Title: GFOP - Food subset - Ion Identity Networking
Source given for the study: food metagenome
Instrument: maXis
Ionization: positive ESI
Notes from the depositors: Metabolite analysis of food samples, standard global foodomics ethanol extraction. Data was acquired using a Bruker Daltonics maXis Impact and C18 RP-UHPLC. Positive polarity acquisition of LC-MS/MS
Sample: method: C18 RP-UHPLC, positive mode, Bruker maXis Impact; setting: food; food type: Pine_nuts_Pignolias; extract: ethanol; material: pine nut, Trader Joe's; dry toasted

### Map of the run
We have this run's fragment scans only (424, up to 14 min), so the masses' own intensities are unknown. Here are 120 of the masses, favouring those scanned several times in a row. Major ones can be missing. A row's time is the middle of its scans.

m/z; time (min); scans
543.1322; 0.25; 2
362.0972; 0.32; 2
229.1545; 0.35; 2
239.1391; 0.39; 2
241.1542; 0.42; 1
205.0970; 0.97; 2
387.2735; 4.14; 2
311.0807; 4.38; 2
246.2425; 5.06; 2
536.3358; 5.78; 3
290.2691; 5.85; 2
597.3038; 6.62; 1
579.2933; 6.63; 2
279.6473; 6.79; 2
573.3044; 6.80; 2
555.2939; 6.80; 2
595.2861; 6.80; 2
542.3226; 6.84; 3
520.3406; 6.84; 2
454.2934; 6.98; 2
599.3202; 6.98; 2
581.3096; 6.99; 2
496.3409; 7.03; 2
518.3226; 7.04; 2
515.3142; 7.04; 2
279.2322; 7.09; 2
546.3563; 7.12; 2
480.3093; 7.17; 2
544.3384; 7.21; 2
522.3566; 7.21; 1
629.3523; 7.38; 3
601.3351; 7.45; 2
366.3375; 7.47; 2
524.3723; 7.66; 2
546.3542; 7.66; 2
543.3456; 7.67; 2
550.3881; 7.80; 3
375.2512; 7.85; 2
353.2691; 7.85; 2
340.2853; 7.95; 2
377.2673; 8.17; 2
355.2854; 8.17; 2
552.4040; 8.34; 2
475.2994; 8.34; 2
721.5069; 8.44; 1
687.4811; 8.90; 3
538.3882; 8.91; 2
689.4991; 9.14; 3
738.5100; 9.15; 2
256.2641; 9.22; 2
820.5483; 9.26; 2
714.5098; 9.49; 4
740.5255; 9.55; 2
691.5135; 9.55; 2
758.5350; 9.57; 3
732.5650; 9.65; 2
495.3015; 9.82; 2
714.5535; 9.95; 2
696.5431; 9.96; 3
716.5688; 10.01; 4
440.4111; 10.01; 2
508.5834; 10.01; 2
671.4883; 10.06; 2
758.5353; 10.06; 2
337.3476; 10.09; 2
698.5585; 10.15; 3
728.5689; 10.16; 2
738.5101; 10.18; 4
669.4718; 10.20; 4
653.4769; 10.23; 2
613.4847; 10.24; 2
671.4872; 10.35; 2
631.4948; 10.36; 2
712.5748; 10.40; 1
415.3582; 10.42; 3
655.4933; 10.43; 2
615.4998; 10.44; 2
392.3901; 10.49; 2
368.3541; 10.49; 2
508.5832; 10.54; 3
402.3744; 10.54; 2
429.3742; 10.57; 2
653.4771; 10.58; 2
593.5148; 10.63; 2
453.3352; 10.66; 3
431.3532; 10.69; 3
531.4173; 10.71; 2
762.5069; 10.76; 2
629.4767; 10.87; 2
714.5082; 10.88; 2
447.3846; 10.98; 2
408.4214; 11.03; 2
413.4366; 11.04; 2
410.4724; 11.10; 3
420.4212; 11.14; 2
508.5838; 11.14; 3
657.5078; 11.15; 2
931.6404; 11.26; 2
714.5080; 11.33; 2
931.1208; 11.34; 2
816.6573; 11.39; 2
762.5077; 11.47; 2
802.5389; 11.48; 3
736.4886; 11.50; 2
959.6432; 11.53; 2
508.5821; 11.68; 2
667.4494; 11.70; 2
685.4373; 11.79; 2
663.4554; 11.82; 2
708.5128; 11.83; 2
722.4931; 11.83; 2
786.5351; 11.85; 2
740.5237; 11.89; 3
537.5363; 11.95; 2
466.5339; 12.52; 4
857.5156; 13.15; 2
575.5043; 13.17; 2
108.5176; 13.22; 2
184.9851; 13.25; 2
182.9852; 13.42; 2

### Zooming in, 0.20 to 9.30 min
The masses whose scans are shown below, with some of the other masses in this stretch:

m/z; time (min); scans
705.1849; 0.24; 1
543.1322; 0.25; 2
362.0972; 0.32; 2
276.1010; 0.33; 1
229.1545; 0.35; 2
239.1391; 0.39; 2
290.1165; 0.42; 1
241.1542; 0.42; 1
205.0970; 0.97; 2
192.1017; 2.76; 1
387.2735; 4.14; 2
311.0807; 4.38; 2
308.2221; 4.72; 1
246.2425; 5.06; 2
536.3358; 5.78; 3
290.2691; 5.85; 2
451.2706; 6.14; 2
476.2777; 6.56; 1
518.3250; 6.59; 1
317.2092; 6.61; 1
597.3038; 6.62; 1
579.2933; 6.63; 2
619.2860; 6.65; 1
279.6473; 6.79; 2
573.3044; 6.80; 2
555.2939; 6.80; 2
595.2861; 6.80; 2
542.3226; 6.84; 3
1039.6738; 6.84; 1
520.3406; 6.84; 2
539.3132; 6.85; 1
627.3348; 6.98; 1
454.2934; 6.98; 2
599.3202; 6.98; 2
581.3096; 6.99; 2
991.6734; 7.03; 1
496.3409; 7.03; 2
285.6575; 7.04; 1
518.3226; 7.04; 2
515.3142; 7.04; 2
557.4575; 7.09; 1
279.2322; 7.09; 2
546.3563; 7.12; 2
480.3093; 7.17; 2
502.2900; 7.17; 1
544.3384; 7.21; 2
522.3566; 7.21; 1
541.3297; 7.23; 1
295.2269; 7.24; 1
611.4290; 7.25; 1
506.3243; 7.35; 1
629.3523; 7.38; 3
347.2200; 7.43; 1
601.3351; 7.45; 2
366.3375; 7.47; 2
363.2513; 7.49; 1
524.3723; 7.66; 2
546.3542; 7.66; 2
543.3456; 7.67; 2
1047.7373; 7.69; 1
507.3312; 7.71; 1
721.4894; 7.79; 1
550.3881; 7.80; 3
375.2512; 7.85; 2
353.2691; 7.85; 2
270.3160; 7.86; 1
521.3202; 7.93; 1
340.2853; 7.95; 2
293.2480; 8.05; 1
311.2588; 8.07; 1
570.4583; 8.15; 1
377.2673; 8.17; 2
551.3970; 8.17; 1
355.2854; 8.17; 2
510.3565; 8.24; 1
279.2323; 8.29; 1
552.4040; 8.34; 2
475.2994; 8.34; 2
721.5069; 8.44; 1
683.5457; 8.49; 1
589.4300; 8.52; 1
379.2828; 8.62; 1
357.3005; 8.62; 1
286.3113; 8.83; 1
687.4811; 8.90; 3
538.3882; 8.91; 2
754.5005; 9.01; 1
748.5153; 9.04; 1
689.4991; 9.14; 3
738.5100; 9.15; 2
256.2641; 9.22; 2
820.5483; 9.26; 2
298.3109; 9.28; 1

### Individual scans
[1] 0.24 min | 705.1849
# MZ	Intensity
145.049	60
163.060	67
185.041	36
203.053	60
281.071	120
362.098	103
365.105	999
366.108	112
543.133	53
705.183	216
Level 4: C28H31F3N4O14 | [M+H]+.

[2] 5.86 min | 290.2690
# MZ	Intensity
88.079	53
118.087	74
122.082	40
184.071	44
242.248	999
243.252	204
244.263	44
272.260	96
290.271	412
Fragments: 272.260 C16H34NO2+, 244.263 C15H34NO+, 242.248 C15H32NO+, 122.082 C4H12NO3+, 118.087 C5H12NO2+. Likely formula C16H35NO3 ([M+H]+, ion C16H36NO3+). Likely class: Organonitrogen compounds.
Chance of each structure for C16H35NO3 [M+H]+:
  N,N-bis(2-hydroxyethyl)dodecan-1-amine oxide, CCCCCCCCCCCC[N+]([O-])(CCO)CCO (46%)
  none of these (54%)

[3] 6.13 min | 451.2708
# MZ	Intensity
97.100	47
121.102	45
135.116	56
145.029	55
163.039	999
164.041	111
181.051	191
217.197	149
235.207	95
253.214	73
Peaks explained: 217.197 C16H25+, 181.051 C9H9O4+, 163.039 C9H7O3+. Likely formula C25H38O7 ([M+H]+, ion C25H39O7+).
Chance of each structure for C25H38O7 [M+H]+:
  O=C(O)CCCCCCCCC(CCCCCCO)OC(=O)C=Cc1ccc(O)c(O)c1 (in silico) (11%)
  none of these (89%)

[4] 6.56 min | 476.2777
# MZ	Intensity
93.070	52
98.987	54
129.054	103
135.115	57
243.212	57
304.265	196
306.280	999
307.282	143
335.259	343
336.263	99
Fragment formulas: 335.259 C21H35O3+, 306.280 C20H36NO+, 304.265 C20H34NO+, 243.212 C18H27+, 129.054 C6H9O3+, 93.070 C7H9+. Fragments are those of a lysophosphatidylethanolamine. Mass fits LPE 18:3, C23H42NO7P, as [M+H]+.

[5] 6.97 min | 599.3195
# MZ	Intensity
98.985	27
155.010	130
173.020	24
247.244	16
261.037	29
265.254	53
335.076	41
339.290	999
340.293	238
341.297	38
Fragments: 339.290 C21H39O3+, 265.254 C18H33O+, 155.010 C3H8O5P+. Likely formula C27H51O12P ([M+H]+, ion C27H52O12P+). Likely class: Glycerophospholipids.

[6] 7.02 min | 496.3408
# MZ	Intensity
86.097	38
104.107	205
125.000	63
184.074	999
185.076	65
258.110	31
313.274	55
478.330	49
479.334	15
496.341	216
Assigned ions: 184.074 C5H15NO4P+, 104.107 C5H14NO+. Lipid: LPC 16:0 (C24H50NO7P, [M+H]+).

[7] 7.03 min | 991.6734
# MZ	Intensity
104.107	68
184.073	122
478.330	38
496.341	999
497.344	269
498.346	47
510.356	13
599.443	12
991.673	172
Elutes with scan 6, and together they fit one molecule, C24H50NO7P, as [M+H]+ there and [2M+H]+ here. That would make the ion C48H101N2O14P2+.

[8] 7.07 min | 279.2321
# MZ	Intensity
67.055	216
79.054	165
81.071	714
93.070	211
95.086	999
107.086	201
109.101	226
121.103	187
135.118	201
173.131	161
Fragments: 109.101 C8H13+, 95.086 C7H11+, 81.071 C6H9+. The ion is C18H31O2+. Likely class: Fatty Acyls.

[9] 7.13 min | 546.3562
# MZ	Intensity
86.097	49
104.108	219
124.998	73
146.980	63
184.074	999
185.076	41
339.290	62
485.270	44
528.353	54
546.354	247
Peaks explained: 339.290 C21H39O3+, 184.074 C5H15NO4P+, 104.108 C5H14NO+. Likely the lipid LPC 20:3 (C28H52NO7P, [M+H]+).

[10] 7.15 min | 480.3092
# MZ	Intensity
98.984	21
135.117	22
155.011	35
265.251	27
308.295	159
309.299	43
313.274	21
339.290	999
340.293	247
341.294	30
Assigned ions: 339.290 C21H39O3+, 308.295 C20H38NO+. Lipid: LPE 18:1 (C23H46NO7P, [M+H]+).

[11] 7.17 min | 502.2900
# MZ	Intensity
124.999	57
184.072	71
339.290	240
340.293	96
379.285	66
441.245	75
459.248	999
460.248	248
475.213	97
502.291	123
Comes out with scan 10, and the two masses fit one molecule, C23H46NO7P, as [M+H]+ there and [M+Na]+ here. The ion is then C23H46NNaO7P+.

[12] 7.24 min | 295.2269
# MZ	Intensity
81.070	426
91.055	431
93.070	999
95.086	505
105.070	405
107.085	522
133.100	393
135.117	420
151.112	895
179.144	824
Fragments: 179.144 C12H19O+, 151.112 C10H15O+, 107.085 C8H11+, 93.070 C7H9+. The ion is C18H31O3+.

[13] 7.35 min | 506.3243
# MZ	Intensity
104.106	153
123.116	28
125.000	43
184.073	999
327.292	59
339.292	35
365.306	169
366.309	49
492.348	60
Fragments: 365.306 C23H41O3+, 184.073 C5H15NO4P+, 125.000 C2H6O4P+. The ion is C25H49NO7P+. Likely class: Glycerophospholipids.

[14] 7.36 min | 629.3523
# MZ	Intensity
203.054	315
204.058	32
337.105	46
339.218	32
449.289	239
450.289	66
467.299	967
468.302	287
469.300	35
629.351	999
Losses from the precursor: C6H10O5 to 467.299, C6H12O6 to 449.289. Fragment formulas: 467.299 C24H44NaO7+, 449.289 C24H42NaO6+. Likely formula C30H54O12 ([M+Na]+, ion C30H54NaO12+).
Chance of each structure for C30H54O12 [M+Na]+:
  CCCCCCCCC=CCCCCCCCC(=O)OCC1OC(CO)(OC2OC(CO)C(O)C(O)C2O)C(O)C1O (12%)
  CCCCCCCCC=CCCCCCCCC(=O)OCC1OC(OC2OC(CO)C(O)C(O)C2O)C(O)C(O)C1O (6%)
  CCCCCCCCC=CCCCCCCCC(=O)OC1C(O)C(CO)OC1(CO)OC1OC(CO)C(O)C(O)C1O (6%)
  CCCCCCCCC=CCCCCCCCC(=O)OCC1OC(OC2(CO)OC(CO)C(O)C2O)C(O)C(O)C1O (6%)
  CCCCCCCCC=CCCCCCCCC(=O)OCC1(OC2OC(CO)C(O)C(O)C2O)OC(CO)C(O)C1O (4%)
  none of these (66%)

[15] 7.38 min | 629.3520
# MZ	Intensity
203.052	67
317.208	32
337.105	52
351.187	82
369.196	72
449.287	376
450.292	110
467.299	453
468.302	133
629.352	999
Fragment formulas: 467.299 C24H44NaO7+, 449.287 C24H42NaO6+. Likely formula C30H54O12 ([M+Na]+, ion C30H54NaO12+).
Chance of each structure for C30H54O12 [M+Na]+:
  CCCCCCCCC=CCCCCCCCC(=O)OCC1OC(CO)(OC2OC(CO)C(O)C(O)C2O)C(O)C1O (8%)
  CCCCCCCCC=CCCCCCCCC(=O)OC1C(O)C(CO)OC1(CO)OC1OC(CO)C(O)C(O)C1O (7%)
  CCCCCCCCC=CCCCCCCCC(=O)OCC1OC(OC2OC(CO)C(O)C(O)C2O)C(O)C(O)C1O (6%)
  CCCCCCCCC=CCCCCCCCC(=O)OCC1(OC2OC(CO)C(O)C(O)C2O)OC(CO)C(O)C1O (3%)
  none of these (76%)

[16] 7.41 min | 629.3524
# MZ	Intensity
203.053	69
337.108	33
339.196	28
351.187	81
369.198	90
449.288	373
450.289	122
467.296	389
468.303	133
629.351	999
Losses from the precursor: C6H12O6 to 449.288. Assigned ions: 449.288 C24H42NaO6+, 339.196 C22H27O3+, 203.053 C6H12NaO6+. Likely formula C30H54O12 ([M+Na]+, ion C30H54NaO12+).

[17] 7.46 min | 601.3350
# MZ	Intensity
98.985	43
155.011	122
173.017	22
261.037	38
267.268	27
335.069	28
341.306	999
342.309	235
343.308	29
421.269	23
Assigned ions: 341.306 C21H41O3+, 155.011 C3H8O5P+. Likely the lipid LPI 18:0 (C27H53O12P, [M+H]+).

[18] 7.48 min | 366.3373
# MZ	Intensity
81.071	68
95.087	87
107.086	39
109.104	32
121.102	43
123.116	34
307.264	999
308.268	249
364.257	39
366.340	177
Peaks explained: 307.264 C20H35O2+, 95.087 C7H11+. Likely formula C23H44NO2 ([M]+, ion C23H44NO2+).

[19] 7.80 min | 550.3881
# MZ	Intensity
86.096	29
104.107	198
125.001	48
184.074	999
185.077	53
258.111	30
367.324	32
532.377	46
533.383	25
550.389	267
Fragment formulas: 184.074 C5H15NO4P+, 125.001 C2H6O4P+, 104.107 C5H14NO+. lysophosphatidylcholine; LPC 20:1; C28H56NO7P; [M+H]+.

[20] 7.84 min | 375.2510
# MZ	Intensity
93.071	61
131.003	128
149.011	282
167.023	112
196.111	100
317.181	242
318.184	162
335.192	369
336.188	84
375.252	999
The ion is C21H36NaO4+. Another ion of the same compound would help confirm this. Much of the strong signal is not assigned to this ion.

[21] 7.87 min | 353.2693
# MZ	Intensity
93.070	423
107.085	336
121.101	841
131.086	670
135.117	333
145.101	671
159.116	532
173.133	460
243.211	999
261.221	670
Fragments: 261.221 C18H29O+, 243.211 C18H27+, 173.133 C13H17+, 145.101 C11H13+, 131.086 C10H11+, 121.101 C9H13+. Likely formula C21H36O4 ([M+H]+, ion C21H37O4+).

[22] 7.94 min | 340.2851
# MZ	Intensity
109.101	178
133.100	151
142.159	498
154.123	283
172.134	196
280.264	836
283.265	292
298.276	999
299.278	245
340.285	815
Losses from the precursor: C2H2O to 298.276, C2H4O2 to 280.264. Assigned ions: 298.276 C18H36NO2+, 280.264 C18H34NO+, 142.159 C9H20N+. Likely formula C20H37NO3 ([M+H]+, ion C20H38NO3+). Likely class: Fatty Acyls.

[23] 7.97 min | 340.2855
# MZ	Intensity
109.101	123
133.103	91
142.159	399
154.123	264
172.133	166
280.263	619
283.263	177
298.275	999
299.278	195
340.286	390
Fragments: 298.275 C18H36NO2+, 142.159 C9H20N+. The ion is C20H38NO3+.

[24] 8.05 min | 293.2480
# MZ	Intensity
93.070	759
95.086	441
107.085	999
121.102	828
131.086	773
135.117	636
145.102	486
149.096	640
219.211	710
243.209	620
Assigned ions: 219.211 C16H27+, 149.096 C10H13O+, 131.086 C10H11+, 121.102 C9H13+, 107.085 C8H11+, 93.070 C7H9+. The ion is C19H33O2+.

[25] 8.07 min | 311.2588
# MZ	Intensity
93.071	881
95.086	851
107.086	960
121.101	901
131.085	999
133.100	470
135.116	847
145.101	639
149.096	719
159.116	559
Fragment formulas: 135.116 C10H15+, 131.085 C10H11+, 121.101 C9H13+, 107.086 C8H11+, 95.086 C7H11+, 93.071 C7H9+. The ion is C19H35O3+.

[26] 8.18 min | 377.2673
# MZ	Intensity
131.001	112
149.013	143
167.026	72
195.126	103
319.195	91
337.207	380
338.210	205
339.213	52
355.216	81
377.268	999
The ion is C21H38NaO4+. Another ion of the same compound would help confirm this.

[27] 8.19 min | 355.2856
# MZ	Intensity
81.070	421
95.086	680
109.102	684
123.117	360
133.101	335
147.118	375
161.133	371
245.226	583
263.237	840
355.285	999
Likely formula C21H38O4 ([M+H]+, ion C21H39O4+).

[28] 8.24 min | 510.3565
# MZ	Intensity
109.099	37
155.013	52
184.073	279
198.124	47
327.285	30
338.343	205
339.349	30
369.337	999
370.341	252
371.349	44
Fragments: 369.337 C23H45O3+, 338.343 C22H44NO+, 184.073 C5H15NO4P+. The ion is C25H53NO7P+. Likely class: Glycerophospholipids.

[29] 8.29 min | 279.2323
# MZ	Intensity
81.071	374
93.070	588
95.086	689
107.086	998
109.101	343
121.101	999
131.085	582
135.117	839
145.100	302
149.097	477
Assigned ions: 135.117 C10H15+, 131.085 C10H11+, 121.101 C9H13+, 107.086 C8H11+, 95.086 C7H11+, 93.070 C7H9+. The ion is C18H31O2+.

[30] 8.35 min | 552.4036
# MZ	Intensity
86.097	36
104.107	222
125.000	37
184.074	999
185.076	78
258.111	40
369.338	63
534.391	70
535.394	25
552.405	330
Fragment formulas: 534.391 C28H57NO6P+, 184.074 C5H15NO4P+, 104.107 C5H14NO+. LPC 20:0, C28H58NO7P, [M+H]+; lysophosphatidylcholine by its class-specific fragments.

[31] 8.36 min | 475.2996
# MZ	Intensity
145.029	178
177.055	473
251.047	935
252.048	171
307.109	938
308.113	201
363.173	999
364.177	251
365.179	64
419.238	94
Assigned product ions: 363.173 C20H28O4P+, 307.109 C16H20O4P+. [M+H]+ of C28H43O4P; best candidate, uncertain: bis(2,4-ditert-butylphenyl) hydrogen phosphate, CC(C)(C)c1ccc(OP(=O)(O)Oc2ccc(C(C)(C)C)cc2C(C)(C)C)c(C(C)(C)C)c1.
Chance of each structure for C28H43O4P [M+H]+:
  bis(2,4-ditert-butylphenyl) hydrogen phosphate, CC(C)(C)c1ccc(OP(=O)(O)Oc2ccc(C(C)(C)C)cc2C(C)(C)C)c(C(C)(C)C)c1 (55%)
  none of these (45%)

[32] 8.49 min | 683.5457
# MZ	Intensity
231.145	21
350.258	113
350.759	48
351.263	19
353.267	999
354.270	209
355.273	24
The ion is C38H76NaO8+.

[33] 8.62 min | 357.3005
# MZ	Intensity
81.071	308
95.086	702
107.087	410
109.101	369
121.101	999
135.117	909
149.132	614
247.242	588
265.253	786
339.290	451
Assigned product ions: 265.253 C18H33O+, 247.242 C18H31+, 149.132 C11H17+, 135.117 C10H15+, 121.101 C9H13+, 95.086 C7H11+. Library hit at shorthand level: MG 18:1 | C21H40O4 | [M+H]+. (monoacylglycerol)

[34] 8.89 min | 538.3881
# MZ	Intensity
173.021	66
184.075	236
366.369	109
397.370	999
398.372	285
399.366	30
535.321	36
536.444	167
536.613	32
Fragments: 397.370 C25H49O3+, 184.075 C5H15NO4P+. The ion is C27H57NO7P+. Likely class: Glycerophospholipids.

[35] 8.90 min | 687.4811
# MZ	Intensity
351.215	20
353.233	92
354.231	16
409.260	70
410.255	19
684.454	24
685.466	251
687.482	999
Peaks explained: 409.260 C23H37O6+, 353.233 C20H33O5+, 351.215 C18H32NaO5+. Tentative composition C39H68NaO8+.

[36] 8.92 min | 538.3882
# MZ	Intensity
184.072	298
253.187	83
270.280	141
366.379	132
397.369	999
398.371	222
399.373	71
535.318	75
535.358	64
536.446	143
Fragment formulas: 397.369 C25H49O3+, 270.280 C17H36NO+. Level 4: C27H57NO7P+.

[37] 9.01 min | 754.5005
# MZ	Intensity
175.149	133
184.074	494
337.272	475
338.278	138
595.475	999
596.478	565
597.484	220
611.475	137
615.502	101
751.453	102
Fragments: 595.475 C39H63O4+, 184.074 C5H15NO4P+. The ion is C41H73NO9P+. Likely class: Glycerophospholipids.

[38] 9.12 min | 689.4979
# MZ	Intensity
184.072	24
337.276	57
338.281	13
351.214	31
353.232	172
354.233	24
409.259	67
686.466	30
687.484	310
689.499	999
Assigned ions: 353.232 C18H34NaO5+, 351.214 C18H32NaO5+. Tentative composition C39H70NaO8+.

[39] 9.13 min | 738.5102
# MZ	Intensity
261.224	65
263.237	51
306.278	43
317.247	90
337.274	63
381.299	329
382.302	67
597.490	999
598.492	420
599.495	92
Peaks explained: 597.490 C39H65O4+, 337.274 C21H37O3+, 317.247 C21H33O2+, 263.237 C18H31O+. Level 3: PE 36:5 | C41H72NO8P | [M+H]+.

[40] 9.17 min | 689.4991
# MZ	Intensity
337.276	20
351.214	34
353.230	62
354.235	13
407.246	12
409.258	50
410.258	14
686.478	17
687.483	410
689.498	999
Assigned product ions: 353.230 C18H34NaO5+, 351.214 C18H32NaO5+. Tentative composition C39H70NaO8+.

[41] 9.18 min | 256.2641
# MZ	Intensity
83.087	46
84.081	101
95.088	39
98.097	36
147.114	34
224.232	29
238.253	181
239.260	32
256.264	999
Assigned product ions: 238.253 C16H32N+, 84.081 C5H10N+. Likely formula C16H33NO ([M+H]+, ion C16H34NO+).

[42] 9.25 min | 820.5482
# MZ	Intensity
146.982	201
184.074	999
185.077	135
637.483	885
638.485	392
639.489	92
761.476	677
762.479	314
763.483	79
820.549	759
Peaks explained: 761.476 C41H71NaO9P+, 146.982 C2H5NaO4P+. The ion is C44H80NNaO9P+. Likely class: Glycerophospholipids.

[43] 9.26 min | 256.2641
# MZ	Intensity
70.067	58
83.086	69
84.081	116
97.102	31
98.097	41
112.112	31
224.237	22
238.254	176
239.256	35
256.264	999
Fragments: 238.254 C16H32N+, 84.081 C5H10N+, 83.086 C6H11+. Likely formula C16H33NO ([M+H]+, ion C16H34NO+).

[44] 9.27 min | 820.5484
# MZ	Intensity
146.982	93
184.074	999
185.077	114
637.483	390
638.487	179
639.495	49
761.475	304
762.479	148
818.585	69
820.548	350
The ion is C44H80NNaO9P+. Likely class: Glycerophospholipids.

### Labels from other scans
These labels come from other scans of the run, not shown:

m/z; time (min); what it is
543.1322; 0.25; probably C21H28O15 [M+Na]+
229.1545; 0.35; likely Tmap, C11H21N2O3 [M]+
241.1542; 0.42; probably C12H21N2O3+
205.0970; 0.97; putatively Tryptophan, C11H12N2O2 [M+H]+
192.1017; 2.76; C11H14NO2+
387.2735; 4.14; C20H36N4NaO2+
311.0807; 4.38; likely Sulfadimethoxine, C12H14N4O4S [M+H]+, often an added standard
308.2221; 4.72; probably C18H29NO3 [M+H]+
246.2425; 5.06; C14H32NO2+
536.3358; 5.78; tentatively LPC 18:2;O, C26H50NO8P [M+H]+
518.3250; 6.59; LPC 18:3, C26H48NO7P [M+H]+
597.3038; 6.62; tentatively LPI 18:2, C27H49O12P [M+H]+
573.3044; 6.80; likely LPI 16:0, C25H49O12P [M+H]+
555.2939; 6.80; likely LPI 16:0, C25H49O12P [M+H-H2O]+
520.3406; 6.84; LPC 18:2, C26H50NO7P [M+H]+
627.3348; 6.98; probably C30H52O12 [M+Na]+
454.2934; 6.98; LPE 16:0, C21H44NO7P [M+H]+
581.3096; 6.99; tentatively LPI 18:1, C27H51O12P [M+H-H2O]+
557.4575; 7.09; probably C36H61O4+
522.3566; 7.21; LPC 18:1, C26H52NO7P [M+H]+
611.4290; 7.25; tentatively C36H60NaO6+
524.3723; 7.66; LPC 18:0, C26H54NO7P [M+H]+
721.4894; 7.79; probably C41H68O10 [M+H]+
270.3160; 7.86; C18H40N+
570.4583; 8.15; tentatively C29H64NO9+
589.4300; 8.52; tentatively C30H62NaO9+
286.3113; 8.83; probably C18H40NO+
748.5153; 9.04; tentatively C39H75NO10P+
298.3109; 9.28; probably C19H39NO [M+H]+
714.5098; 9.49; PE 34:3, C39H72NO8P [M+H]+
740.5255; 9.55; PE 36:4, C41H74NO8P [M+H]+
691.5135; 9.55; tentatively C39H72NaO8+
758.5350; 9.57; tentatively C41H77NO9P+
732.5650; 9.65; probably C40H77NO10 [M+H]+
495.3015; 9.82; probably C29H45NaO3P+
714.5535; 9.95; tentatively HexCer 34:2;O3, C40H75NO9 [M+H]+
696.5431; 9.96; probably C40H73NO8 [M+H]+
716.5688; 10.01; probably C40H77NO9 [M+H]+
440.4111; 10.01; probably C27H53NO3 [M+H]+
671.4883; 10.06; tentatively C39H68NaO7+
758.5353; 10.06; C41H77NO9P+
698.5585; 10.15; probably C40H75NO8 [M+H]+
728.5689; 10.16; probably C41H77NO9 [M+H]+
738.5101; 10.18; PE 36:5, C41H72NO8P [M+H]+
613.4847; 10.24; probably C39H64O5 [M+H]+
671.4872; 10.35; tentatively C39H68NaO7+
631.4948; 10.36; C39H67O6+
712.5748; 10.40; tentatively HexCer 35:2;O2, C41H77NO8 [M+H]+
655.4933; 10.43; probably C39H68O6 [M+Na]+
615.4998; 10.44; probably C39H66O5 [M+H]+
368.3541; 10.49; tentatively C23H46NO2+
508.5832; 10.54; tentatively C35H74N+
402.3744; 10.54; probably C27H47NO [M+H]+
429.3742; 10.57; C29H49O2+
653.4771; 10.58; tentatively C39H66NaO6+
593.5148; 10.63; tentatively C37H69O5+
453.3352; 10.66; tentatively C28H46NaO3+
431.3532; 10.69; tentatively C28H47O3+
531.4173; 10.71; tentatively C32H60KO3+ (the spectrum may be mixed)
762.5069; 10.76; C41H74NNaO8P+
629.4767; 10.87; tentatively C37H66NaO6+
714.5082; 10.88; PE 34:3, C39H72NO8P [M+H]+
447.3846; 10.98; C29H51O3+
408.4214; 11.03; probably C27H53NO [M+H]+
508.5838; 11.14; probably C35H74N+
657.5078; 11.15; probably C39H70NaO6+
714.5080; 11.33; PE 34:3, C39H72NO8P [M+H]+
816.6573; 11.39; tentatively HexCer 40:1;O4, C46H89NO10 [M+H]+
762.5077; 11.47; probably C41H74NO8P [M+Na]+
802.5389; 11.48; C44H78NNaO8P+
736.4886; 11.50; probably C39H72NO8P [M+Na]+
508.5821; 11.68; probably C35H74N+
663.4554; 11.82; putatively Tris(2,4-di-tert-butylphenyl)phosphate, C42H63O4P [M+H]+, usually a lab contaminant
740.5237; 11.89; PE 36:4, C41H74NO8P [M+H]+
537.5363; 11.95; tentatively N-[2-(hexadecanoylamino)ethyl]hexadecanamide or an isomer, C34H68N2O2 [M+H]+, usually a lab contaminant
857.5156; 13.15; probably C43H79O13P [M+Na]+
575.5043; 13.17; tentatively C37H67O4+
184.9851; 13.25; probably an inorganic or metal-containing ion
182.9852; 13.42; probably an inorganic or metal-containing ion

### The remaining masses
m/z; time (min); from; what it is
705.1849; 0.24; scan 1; probably C28H31F3N4O14 [M+H]+
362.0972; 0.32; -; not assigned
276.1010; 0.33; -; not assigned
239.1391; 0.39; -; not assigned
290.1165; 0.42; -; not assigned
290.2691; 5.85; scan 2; probably C16H35NO3 [M+H]+
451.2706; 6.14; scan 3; probably C25H38O7 [M+H]+
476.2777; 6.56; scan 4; LPE 18:3, C23H42NO7P [M+H]+
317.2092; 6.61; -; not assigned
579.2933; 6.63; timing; probably [M+H-H2O]+ of the molecule that gives 597.3038 (tentatively LPI 18:2)
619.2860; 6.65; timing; probably [M+Na]+ of the molecule that gives 597.3038 (tentatively LPI 18:2)
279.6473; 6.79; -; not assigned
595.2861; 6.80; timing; probably [M+Na]+ of the molecule that gives 573.3044 (likely LPI 16:0)
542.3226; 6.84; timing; probably [M+Na]+ of the molecule that gives 520.3406 (LPC 18:2)
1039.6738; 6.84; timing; probably [2M+H]+ of the molecule that gives 520.3406 (LPC 18:2)
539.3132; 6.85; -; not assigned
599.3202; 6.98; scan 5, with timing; probably [M+H]+ of the molecule that gives 581.3096 (tentatively LPI 18:1)
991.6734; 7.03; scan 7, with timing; probably [2M+H]+ of the molecule that gives 496.3409 (LPC 16:0)
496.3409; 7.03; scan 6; LPC 16:0, C24H50NO7P [M+H]+
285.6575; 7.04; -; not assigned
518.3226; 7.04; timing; probably [M+Na]+ of the molecule that gives 496.3409 (LPC 16:0)
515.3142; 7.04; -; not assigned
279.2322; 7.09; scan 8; C18H31O2+
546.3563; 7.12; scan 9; likely LPC 20:3, C28H52NO7P [M+H]+
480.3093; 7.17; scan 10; LPE 18:1, C23H46NO7P [M+H]+
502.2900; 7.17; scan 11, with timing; probably [M+Na]+ of the molecule that gives 480.3093 (LPE 18:1)
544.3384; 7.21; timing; probably [M+Na]+ of the molecule that gives 522.3566 (LPC 18:1)
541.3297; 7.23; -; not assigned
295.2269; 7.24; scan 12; C18H31O3+
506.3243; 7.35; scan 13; C25H49NO7P+
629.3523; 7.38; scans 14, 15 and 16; probably C30H54O12 [M+Na]+
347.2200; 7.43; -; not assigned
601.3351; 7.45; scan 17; likely LPI 18:0, C27H53O12P [M+H]+
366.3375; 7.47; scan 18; probably C23H44NO2 [M]+
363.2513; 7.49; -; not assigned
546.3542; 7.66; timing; probably [M+Na]+ of the molecule that gives 524.3723 (LPC 18:0)
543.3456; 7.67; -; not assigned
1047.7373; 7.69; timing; probably [2M+H]+ of the molecule that gives 524.3723 (LPC 18:0)
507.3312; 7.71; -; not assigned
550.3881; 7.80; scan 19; LPC 20:1, C28H56NO7P [M+H]+
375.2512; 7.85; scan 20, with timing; probably [M+Na]+ of the molecule that gives 353.2691 (C21H36O4)
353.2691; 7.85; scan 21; probably C21H36O4 [M+H]+
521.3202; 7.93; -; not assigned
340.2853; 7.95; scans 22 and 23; probably C20H37NO3 [M+H]+
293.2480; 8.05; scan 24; C19H33O2+
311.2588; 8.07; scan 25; C19H35O3+
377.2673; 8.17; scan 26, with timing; probably [M+Na]+ of the molecule that gives 355.2854 (C21H38O4)
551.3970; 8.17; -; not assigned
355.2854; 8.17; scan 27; probably C21H38O4 [M+H]+
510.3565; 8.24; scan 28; C25H53NO7P+
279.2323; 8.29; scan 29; C18H31O2+
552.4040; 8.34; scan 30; LPC 20:0, C28H58NO7P [M+H]+
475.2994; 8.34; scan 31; tentatively bis(2,4-ditert-butylphenyl) hydrogen phosphate, C28H43O4P [M+H]+, usually a lab contaminant
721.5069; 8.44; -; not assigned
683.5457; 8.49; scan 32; C38H76NaO8+
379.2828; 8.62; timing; probably [M+Na]+ of the molecule that gives 357.3005 (putatively MG 18:1)
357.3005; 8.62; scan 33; putatively MG 18:1, C21H40O4 [M+H]+
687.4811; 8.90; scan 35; tentatively C39H68NaO8+
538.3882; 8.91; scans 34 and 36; C27H57NO7P+
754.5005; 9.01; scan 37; C41H73NO9P+
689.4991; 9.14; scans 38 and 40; tentatively C39H70NaO8+
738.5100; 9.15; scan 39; PE 36:5, C41H72NO8P [M+H]+
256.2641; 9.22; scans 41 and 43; probably C16H33NO [M+H]+
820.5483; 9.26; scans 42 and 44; C44H80NNaO9P+
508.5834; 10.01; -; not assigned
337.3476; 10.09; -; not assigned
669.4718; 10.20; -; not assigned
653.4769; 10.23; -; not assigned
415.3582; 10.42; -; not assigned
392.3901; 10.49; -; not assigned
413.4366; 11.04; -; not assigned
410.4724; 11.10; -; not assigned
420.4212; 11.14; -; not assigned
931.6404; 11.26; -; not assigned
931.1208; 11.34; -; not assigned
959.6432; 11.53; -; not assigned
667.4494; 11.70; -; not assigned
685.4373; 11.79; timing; probably [M+Na]+ of the molecule that gives 663.4554 (putatively Tris(2,4-di-tert-butylphenyl)phosphate), usually a lab contaminant
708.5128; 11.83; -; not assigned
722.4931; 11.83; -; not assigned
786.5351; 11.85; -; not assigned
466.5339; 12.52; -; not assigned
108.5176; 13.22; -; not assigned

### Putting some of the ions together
- At 6.62 min, 3 masses probably come from one molecule, tentatively LPI 18:2 (C27H49O12P): 597.3038 [M+H]+, 619.2860 [M+Na]+ and 579.2933 [M+H-H2O]+.
- At 6.80 min, 2 masses probably come from one molecule, likely LPI 16:0 (C25H49O12P): 573.3044 [M+H]+ and 595.2861 [M+Na]+.
- At 6.84 min, 3 masses probably come from one molecule, LPC 18:2 (C26H50NO7P): 520.3406 [M+H]+, 542.3226 [M+Na]+ and 1039.6738 [2M+H]+.
- At 6.99 min, 2 masses probably come from one molecule, tentatively LPI 18:1 (C27H51O12P): 581.3096 [M+H-H2O]+ and 599.3202 [M+H]+.
- At 7.03 min, 3 masses probably come from one molecule, LPC 16:0 (C24H50NO7P): 496.3409 [M+H]+, 518.3226 [M+Na]+ and 991.6734 [2M+H]+.
- At 7.17 min, 2 masses probably come from one molecule, LPE 18:1 (C23H46NO7P): 480.3093 [M+H]+ and 502.2900 [M+Na]+.
- At 7.21 min, 2 masses probably come from one molecule, LPC 18:1 (C26H52NO7P): 522.3566 [M+H]+ and 544.3384 [M+Na]+.
- At 7.66 min, 3 masses probably come from one molecule, LPC 18:0 (C26H54NO7P): 524.3723 [M+H]+, 546.3542 [M+Na]+ and 1047.7373 [2M+H]+.
- At 7.85 min, 2 masses probably come from one molecule, C21H36O4: 353.2691 [M+H]+ and 375.2512 [M+Na]+.
- At 8.17 min, 2 masses probably come from one molecule, C21H38O4: 355.2854 [M+H]+ and 377.2673 [M+Na]+.
- At 8.62 min, 2 masses probably come from one molecule, putatively MG 18:1 (C21H40O4): 357.3005 [M+H]+ and 379.2828 [M+Na]+.
- At 11.82 min, 2 masses probably come from one molecule, putatively Tris(2,4-di-tert-butylphenyl)phosphate (C42H63O4P), usually a lab contaminant: 663.4554 [M+H]+ and 685.4373 [M+Na]+.